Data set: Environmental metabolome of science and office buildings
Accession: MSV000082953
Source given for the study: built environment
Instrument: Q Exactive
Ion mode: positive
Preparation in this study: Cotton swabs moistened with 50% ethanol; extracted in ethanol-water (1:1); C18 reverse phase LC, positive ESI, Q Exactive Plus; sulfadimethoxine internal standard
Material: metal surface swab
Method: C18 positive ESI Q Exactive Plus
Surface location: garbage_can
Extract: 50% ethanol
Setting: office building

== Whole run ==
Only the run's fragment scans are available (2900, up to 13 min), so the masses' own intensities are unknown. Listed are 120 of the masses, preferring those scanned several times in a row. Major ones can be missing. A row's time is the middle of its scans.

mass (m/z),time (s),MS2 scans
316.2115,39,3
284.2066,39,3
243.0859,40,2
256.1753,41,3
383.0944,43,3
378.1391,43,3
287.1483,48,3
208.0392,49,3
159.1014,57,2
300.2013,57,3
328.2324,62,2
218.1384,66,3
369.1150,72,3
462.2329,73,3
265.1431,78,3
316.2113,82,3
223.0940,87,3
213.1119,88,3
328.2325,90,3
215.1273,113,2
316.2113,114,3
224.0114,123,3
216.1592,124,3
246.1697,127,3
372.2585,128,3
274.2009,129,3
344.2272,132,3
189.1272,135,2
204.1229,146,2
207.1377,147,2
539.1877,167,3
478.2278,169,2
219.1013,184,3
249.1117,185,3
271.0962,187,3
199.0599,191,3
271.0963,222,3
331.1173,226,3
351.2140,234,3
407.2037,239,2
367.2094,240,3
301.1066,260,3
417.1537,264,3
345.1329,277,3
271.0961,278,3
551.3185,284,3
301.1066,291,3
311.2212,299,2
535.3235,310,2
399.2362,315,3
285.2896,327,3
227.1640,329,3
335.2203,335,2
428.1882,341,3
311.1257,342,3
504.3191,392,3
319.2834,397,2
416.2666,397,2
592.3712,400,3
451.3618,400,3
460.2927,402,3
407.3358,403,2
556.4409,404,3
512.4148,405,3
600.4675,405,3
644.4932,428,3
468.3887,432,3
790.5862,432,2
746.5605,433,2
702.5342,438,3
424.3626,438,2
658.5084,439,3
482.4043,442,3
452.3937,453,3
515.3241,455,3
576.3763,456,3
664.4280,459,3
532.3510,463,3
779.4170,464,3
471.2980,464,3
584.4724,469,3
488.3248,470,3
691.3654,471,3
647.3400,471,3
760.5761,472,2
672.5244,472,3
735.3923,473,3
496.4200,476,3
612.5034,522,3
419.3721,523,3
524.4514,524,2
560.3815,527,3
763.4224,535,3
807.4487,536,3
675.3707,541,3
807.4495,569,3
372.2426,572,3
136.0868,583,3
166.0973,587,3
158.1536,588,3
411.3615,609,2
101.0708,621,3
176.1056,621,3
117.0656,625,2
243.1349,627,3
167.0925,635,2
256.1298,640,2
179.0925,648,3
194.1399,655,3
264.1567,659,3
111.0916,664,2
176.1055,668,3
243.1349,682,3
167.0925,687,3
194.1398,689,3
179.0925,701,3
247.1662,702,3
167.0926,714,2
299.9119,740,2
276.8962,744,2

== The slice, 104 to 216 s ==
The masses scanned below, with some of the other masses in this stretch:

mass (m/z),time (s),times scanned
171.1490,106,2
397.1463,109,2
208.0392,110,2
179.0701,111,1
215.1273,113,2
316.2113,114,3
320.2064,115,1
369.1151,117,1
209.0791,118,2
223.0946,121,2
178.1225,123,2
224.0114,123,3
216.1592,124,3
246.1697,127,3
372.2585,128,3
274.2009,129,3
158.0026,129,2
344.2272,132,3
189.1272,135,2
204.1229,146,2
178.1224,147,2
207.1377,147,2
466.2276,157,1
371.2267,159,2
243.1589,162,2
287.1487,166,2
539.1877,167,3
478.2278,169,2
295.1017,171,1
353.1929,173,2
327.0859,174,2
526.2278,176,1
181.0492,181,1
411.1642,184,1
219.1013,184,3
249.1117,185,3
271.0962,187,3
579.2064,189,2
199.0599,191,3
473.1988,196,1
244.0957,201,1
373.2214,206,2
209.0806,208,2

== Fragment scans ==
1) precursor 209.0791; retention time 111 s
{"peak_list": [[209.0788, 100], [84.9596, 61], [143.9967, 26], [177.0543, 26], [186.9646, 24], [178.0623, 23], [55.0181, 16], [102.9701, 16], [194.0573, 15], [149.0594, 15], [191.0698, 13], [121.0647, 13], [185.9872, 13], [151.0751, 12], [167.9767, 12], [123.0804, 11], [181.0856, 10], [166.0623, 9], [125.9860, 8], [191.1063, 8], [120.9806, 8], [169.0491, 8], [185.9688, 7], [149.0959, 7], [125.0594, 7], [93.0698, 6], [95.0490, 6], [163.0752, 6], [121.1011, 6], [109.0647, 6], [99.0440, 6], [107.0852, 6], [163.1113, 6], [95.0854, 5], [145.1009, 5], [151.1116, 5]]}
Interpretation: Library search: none. Formula: undetermined. Losses from the precursor: H2O to 191.0698. Fragments with one fitting formula: 169.0491 C8H9O4+, 151.0751 C9H11O2+, 123.0804 C8H11O+, 121.0647 C8H9O+, 55.0181 C3H3O+.

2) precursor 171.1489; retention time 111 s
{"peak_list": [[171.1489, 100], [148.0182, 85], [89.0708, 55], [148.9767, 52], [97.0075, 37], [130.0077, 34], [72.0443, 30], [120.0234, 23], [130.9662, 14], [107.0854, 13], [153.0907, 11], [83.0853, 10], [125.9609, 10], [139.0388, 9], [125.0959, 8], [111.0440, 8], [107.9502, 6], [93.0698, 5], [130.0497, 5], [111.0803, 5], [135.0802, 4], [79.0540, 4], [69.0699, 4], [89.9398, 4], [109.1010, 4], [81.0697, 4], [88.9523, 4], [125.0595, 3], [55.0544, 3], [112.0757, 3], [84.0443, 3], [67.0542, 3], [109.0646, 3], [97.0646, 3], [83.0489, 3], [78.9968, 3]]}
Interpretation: Composition C9H19N2O+; not identified further. A better scan would help confirm this. Much of the strong signal is not assigned to this ion.

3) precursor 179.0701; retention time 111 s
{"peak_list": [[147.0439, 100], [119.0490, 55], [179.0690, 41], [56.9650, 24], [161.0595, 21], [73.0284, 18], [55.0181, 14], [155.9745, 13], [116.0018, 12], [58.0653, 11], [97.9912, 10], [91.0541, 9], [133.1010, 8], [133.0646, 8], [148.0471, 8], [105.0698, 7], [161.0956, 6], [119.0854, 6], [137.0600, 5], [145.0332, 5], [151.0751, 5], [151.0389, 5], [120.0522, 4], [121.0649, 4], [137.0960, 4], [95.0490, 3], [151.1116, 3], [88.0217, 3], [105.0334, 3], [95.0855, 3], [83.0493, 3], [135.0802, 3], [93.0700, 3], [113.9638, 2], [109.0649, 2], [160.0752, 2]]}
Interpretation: Assigned ions: 147.0439 C9H7O2+, 119.0490 C8H7O+. Tentatively Methyl 4-hydroxycinnamate, COC(=O)C=Cc1ccc(O)cc1 (C10H10O3, [M+H]+). Class: Cinnamic acids and derivatives.
Candidates for C10H10O3 [M+H]+, with the chance of each: 0.60 Methyl 4-hydroxycinnamate, COC(=O)C=Cc1ccc(O)cc1 | 0.04 methyl (2E)-3-(3-hydroxyphenyl)acrylate, COC(=O)C=Cc1cccc(O)c1 | 0.36 none of these

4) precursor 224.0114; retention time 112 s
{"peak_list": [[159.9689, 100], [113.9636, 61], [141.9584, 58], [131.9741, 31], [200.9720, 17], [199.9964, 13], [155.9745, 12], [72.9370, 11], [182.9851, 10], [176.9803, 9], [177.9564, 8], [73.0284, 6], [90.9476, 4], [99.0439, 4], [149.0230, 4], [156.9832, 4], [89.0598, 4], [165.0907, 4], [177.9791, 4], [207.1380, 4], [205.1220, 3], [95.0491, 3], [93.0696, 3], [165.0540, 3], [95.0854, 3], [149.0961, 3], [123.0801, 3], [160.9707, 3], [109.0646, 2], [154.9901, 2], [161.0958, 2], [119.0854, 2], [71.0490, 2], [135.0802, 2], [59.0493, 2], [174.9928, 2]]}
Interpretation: Probably not a sample metabolite as such: iron adduct ion, FeC7H10N3O2+.

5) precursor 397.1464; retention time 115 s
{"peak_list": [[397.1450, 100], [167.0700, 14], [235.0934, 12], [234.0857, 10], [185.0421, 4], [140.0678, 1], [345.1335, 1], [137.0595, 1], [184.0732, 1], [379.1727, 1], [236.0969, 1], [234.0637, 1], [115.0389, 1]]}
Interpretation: Assigned ions: 235.0934 C11H16NaO4+, 167.0700 C9H11O3+. Tentatively Dihydrosyringin, COc1cc(CCCO)cc(OC)c1OC1OC(CO)C(O)C(O)C1O or a related isomer (C17H26O9, [M+Na]+).
Candidates for C17H26O9 [M+Na]+, with the chance of each: 0.41 Dihydrosyringin, COc1cc(CCCO)cc(OC)c1OC1OC(CO)C(O)C(O)C1O | 0.59 none of these

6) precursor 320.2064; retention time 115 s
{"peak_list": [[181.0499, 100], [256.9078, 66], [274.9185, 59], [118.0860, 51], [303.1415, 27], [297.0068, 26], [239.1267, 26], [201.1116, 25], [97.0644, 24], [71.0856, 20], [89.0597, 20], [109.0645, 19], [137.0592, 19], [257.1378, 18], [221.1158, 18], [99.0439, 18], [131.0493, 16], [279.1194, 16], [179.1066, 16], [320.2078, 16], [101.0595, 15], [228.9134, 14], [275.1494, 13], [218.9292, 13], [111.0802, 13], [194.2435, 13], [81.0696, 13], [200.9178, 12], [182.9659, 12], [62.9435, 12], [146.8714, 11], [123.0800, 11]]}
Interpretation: Best ion formula, uncertain: C15H30NO6+. A better scan would help confirm this.

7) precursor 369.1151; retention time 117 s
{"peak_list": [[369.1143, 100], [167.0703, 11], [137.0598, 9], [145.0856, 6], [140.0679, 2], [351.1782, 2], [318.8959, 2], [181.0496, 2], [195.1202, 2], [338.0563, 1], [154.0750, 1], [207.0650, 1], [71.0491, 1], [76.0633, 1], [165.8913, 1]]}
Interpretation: Best ion formula, uncertain: C15H22NaO9+. A better scan would help confirm this.
Candidates for C15H22O9 [M+Na]+, with the chance of each: 0.09 Deutzioside, CC1=COC(OC2OC(CO)C(O)C(O)C2O)C2C3OC3C(O)C12 | 0.04 CC(=O)OCC1OC(OC(C)=O)C2OC(C)(C)OC2C1OC(C)=O | 0.87 none of these

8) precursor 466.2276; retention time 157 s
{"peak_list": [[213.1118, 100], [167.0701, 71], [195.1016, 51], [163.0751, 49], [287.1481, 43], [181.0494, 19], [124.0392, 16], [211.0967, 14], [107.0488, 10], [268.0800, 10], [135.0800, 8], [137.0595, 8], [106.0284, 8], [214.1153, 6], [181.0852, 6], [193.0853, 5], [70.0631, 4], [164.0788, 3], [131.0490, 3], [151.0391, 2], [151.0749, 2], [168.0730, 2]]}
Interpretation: Fragments: 213.1118 C11H17O4+, 167.0701 C9H11O3+. Ion C20H36NO11+, likely [M+NH4]+ of C20H32O11; structure open.
Candidates for C20H32O11 [M+NH4]+, with the chance of each: 0.14 COc1cc(CCCO)cc(OC)c1OC(CO)COC1OC(CO)C(O)C(O)C1O (in silico) | 0.06 COc1cc(OC(CO)COC2OC(CO)C(O)C(O)C2O)c(OC)cc1CCCO | 0.80 none of these

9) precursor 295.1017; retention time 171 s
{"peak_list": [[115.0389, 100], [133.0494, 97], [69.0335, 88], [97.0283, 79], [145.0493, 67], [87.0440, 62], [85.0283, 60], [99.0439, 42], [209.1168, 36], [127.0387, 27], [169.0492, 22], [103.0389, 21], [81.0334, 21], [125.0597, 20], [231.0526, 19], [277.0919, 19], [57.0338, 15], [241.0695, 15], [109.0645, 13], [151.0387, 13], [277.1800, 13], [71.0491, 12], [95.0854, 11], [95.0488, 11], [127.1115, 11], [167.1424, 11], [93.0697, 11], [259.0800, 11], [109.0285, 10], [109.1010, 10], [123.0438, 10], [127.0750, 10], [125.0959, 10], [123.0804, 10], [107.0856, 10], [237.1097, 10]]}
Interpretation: Assigned ions: 133.0494 C5H9O4+, 115.0389 C5H7O3+, 97.0283 C5H5O2+, 69.0335 C4H5O+. Ion C11H19O9+, likely [M+H]+ of C11H18O9; structure open.

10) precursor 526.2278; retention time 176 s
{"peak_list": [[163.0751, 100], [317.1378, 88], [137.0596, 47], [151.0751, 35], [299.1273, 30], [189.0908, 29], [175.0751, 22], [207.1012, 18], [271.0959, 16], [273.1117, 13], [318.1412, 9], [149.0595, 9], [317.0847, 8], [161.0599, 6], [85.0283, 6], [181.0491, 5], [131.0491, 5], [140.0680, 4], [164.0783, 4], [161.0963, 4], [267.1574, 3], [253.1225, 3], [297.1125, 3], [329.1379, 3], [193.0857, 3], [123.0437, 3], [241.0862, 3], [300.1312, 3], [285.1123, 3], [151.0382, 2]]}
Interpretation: Assigned ions: 317.1378 C18H21O5+, 163.0751 C10H11O2+, 151.0751 C9H11O2+, 137.0596 C8H9O2+. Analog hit: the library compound | COc1ccc(C2Oc3c(OC)cc(CCCO)cc3C2COC2OC(CO)C(O)C(O)C2O)cc1OC | [M+NH4]+ | delta -28.0313 | -C2H4. Formula C25H32O11, [M+NH4]+. The link is tentative.

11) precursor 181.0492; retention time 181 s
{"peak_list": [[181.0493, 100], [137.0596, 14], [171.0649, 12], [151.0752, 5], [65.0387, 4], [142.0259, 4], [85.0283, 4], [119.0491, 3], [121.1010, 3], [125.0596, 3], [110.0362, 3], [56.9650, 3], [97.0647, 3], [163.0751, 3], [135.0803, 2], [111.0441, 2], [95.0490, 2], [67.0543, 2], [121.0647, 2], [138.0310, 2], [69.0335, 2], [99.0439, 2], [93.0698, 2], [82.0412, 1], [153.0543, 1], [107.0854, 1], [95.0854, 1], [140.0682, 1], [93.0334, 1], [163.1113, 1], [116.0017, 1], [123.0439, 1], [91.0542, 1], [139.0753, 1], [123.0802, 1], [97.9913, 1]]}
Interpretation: Fragments: 137.0596 C8H9O2+, 119.0491 C8H7O+, 85.0283 C4H5O2+, 65.0387 C5H5+. Composition C9H9O4+; not identified further. May be an in-source fragment.

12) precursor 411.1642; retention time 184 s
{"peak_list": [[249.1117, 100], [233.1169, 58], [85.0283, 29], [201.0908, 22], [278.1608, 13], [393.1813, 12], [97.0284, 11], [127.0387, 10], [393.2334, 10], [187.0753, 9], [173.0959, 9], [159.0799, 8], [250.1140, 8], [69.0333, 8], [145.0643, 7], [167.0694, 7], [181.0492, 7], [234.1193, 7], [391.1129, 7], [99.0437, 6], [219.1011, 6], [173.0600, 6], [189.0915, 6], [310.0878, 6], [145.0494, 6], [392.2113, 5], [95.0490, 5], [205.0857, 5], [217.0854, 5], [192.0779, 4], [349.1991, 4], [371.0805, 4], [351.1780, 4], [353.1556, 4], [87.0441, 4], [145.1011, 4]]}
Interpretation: Assigned ions: 249.1117 C14H17O4+, 233.1169 C14H17O3+, 201.0908 C13H13O2+, 127.0387 C6H7O3+, 97.0284 C5H5O2+, 85.0283 C4H5O2+. Composition C20H27O9+; not identified further.

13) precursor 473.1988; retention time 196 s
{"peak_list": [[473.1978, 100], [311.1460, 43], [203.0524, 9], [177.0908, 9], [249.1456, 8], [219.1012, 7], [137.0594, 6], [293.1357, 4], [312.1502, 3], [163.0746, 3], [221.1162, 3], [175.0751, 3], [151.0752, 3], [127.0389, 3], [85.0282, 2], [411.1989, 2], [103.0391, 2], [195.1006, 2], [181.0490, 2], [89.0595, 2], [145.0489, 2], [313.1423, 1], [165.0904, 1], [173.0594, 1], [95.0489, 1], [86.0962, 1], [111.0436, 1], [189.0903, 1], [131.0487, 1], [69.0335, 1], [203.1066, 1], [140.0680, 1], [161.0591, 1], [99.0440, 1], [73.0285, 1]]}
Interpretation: Assigned ions: 311.1460 C14H24NaO6+, 249.1456 C13H22NaO3+, 219.1012 C13H15O3+, 203.0524 C6H12NaO6+, 177.0908 C11H13O2+, 137.0594 C8H9O2+. Best ion formula, uncertain: C20H34NaO11+.

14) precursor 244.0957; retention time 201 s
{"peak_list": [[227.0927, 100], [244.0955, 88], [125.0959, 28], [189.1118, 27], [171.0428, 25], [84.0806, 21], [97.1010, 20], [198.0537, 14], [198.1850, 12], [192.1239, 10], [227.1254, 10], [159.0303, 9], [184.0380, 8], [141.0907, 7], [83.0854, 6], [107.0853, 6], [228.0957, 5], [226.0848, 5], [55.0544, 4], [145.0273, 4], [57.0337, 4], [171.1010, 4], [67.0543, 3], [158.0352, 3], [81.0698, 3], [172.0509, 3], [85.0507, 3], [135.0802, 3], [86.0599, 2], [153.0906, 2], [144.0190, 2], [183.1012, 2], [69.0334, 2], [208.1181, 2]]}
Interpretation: Peaks explained: 171.0428 C6H8ClN4+, 84.0806 C5H10N+. Ion C9H15ClN5O+, likely [M+H]+ of C9H14ClN5O; structure open.
Candidates for C9H14ClN5O [M+H]+, with the chance of each: 0.20 N=c1nc(N2CCCCC2)c(Cl)c(N)n1O (in silico) | 0.80 none of these

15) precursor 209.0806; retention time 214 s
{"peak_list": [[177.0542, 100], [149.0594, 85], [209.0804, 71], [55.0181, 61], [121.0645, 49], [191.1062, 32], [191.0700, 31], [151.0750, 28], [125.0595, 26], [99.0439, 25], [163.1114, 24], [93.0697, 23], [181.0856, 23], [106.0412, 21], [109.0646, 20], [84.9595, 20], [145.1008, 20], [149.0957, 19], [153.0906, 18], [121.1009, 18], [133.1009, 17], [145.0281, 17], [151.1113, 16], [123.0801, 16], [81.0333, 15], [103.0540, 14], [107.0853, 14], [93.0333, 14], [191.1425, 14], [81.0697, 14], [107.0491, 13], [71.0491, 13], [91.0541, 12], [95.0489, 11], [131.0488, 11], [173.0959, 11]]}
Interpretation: Assigned product ions: 191.0700 C11H11O3+, 177.0542 C10H9O3+, 151.0750 C9H11O2+, 149.0594 C9H9O2+, 121.0645 C8H9O+, 55.0181 C3H3O+. Composition C11H13O4+; not identified further.

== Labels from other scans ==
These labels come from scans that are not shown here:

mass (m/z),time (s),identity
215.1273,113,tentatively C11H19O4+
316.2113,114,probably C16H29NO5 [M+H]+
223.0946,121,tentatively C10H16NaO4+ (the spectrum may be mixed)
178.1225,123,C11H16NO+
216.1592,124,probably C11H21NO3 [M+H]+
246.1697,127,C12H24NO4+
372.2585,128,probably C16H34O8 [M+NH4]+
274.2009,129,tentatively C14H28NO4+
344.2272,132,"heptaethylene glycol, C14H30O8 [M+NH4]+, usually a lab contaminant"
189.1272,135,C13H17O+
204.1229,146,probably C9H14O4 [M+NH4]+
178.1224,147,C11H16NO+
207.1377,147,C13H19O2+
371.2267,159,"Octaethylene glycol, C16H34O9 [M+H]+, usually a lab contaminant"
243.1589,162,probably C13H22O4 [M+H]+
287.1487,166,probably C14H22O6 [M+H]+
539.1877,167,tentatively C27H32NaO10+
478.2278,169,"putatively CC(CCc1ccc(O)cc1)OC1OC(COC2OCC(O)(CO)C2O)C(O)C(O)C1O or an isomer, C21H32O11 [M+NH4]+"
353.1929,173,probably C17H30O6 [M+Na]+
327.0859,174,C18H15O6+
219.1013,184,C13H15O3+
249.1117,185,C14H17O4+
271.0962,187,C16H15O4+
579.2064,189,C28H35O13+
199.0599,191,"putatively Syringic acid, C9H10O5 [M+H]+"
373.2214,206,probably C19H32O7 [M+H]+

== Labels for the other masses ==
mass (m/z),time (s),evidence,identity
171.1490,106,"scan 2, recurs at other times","probably C9H19N2O+ (the spectrum may be mixed) (perhaps background, or a peak's tail)"
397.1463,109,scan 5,"tentatively Dihydrosyringin or an isomer, C17H26O9 [M+Na]+"
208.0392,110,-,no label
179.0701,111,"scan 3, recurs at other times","tentatively Methyl 4-hydroxycinnamate, C10H10O3 [M+H]+ (perhaps background, or a peak's tail)"
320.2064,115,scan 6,tentatively C15H30NO6+
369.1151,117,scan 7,tentatively C15H22NaO9+
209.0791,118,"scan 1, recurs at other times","no label (perhaps background, or a peak's tail)"
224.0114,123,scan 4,probably an iron adduct ion
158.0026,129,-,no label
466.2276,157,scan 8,probably C20H32O11 [M+NH4]+
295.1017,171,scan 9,probably C11H18O9 [M+H]+
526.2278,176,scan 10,probably C25H32O11 [M+NH4]+
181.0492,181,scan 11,C9H9O4+
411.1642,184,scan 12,C20H27O9+
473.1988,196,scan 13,tentatively C20H34NaO11+
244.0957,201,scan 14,probably C9H14ClN5O [M+H]+
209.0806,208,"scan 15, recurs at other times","C11H13O4+ (perhaps background, or a peak's tail)"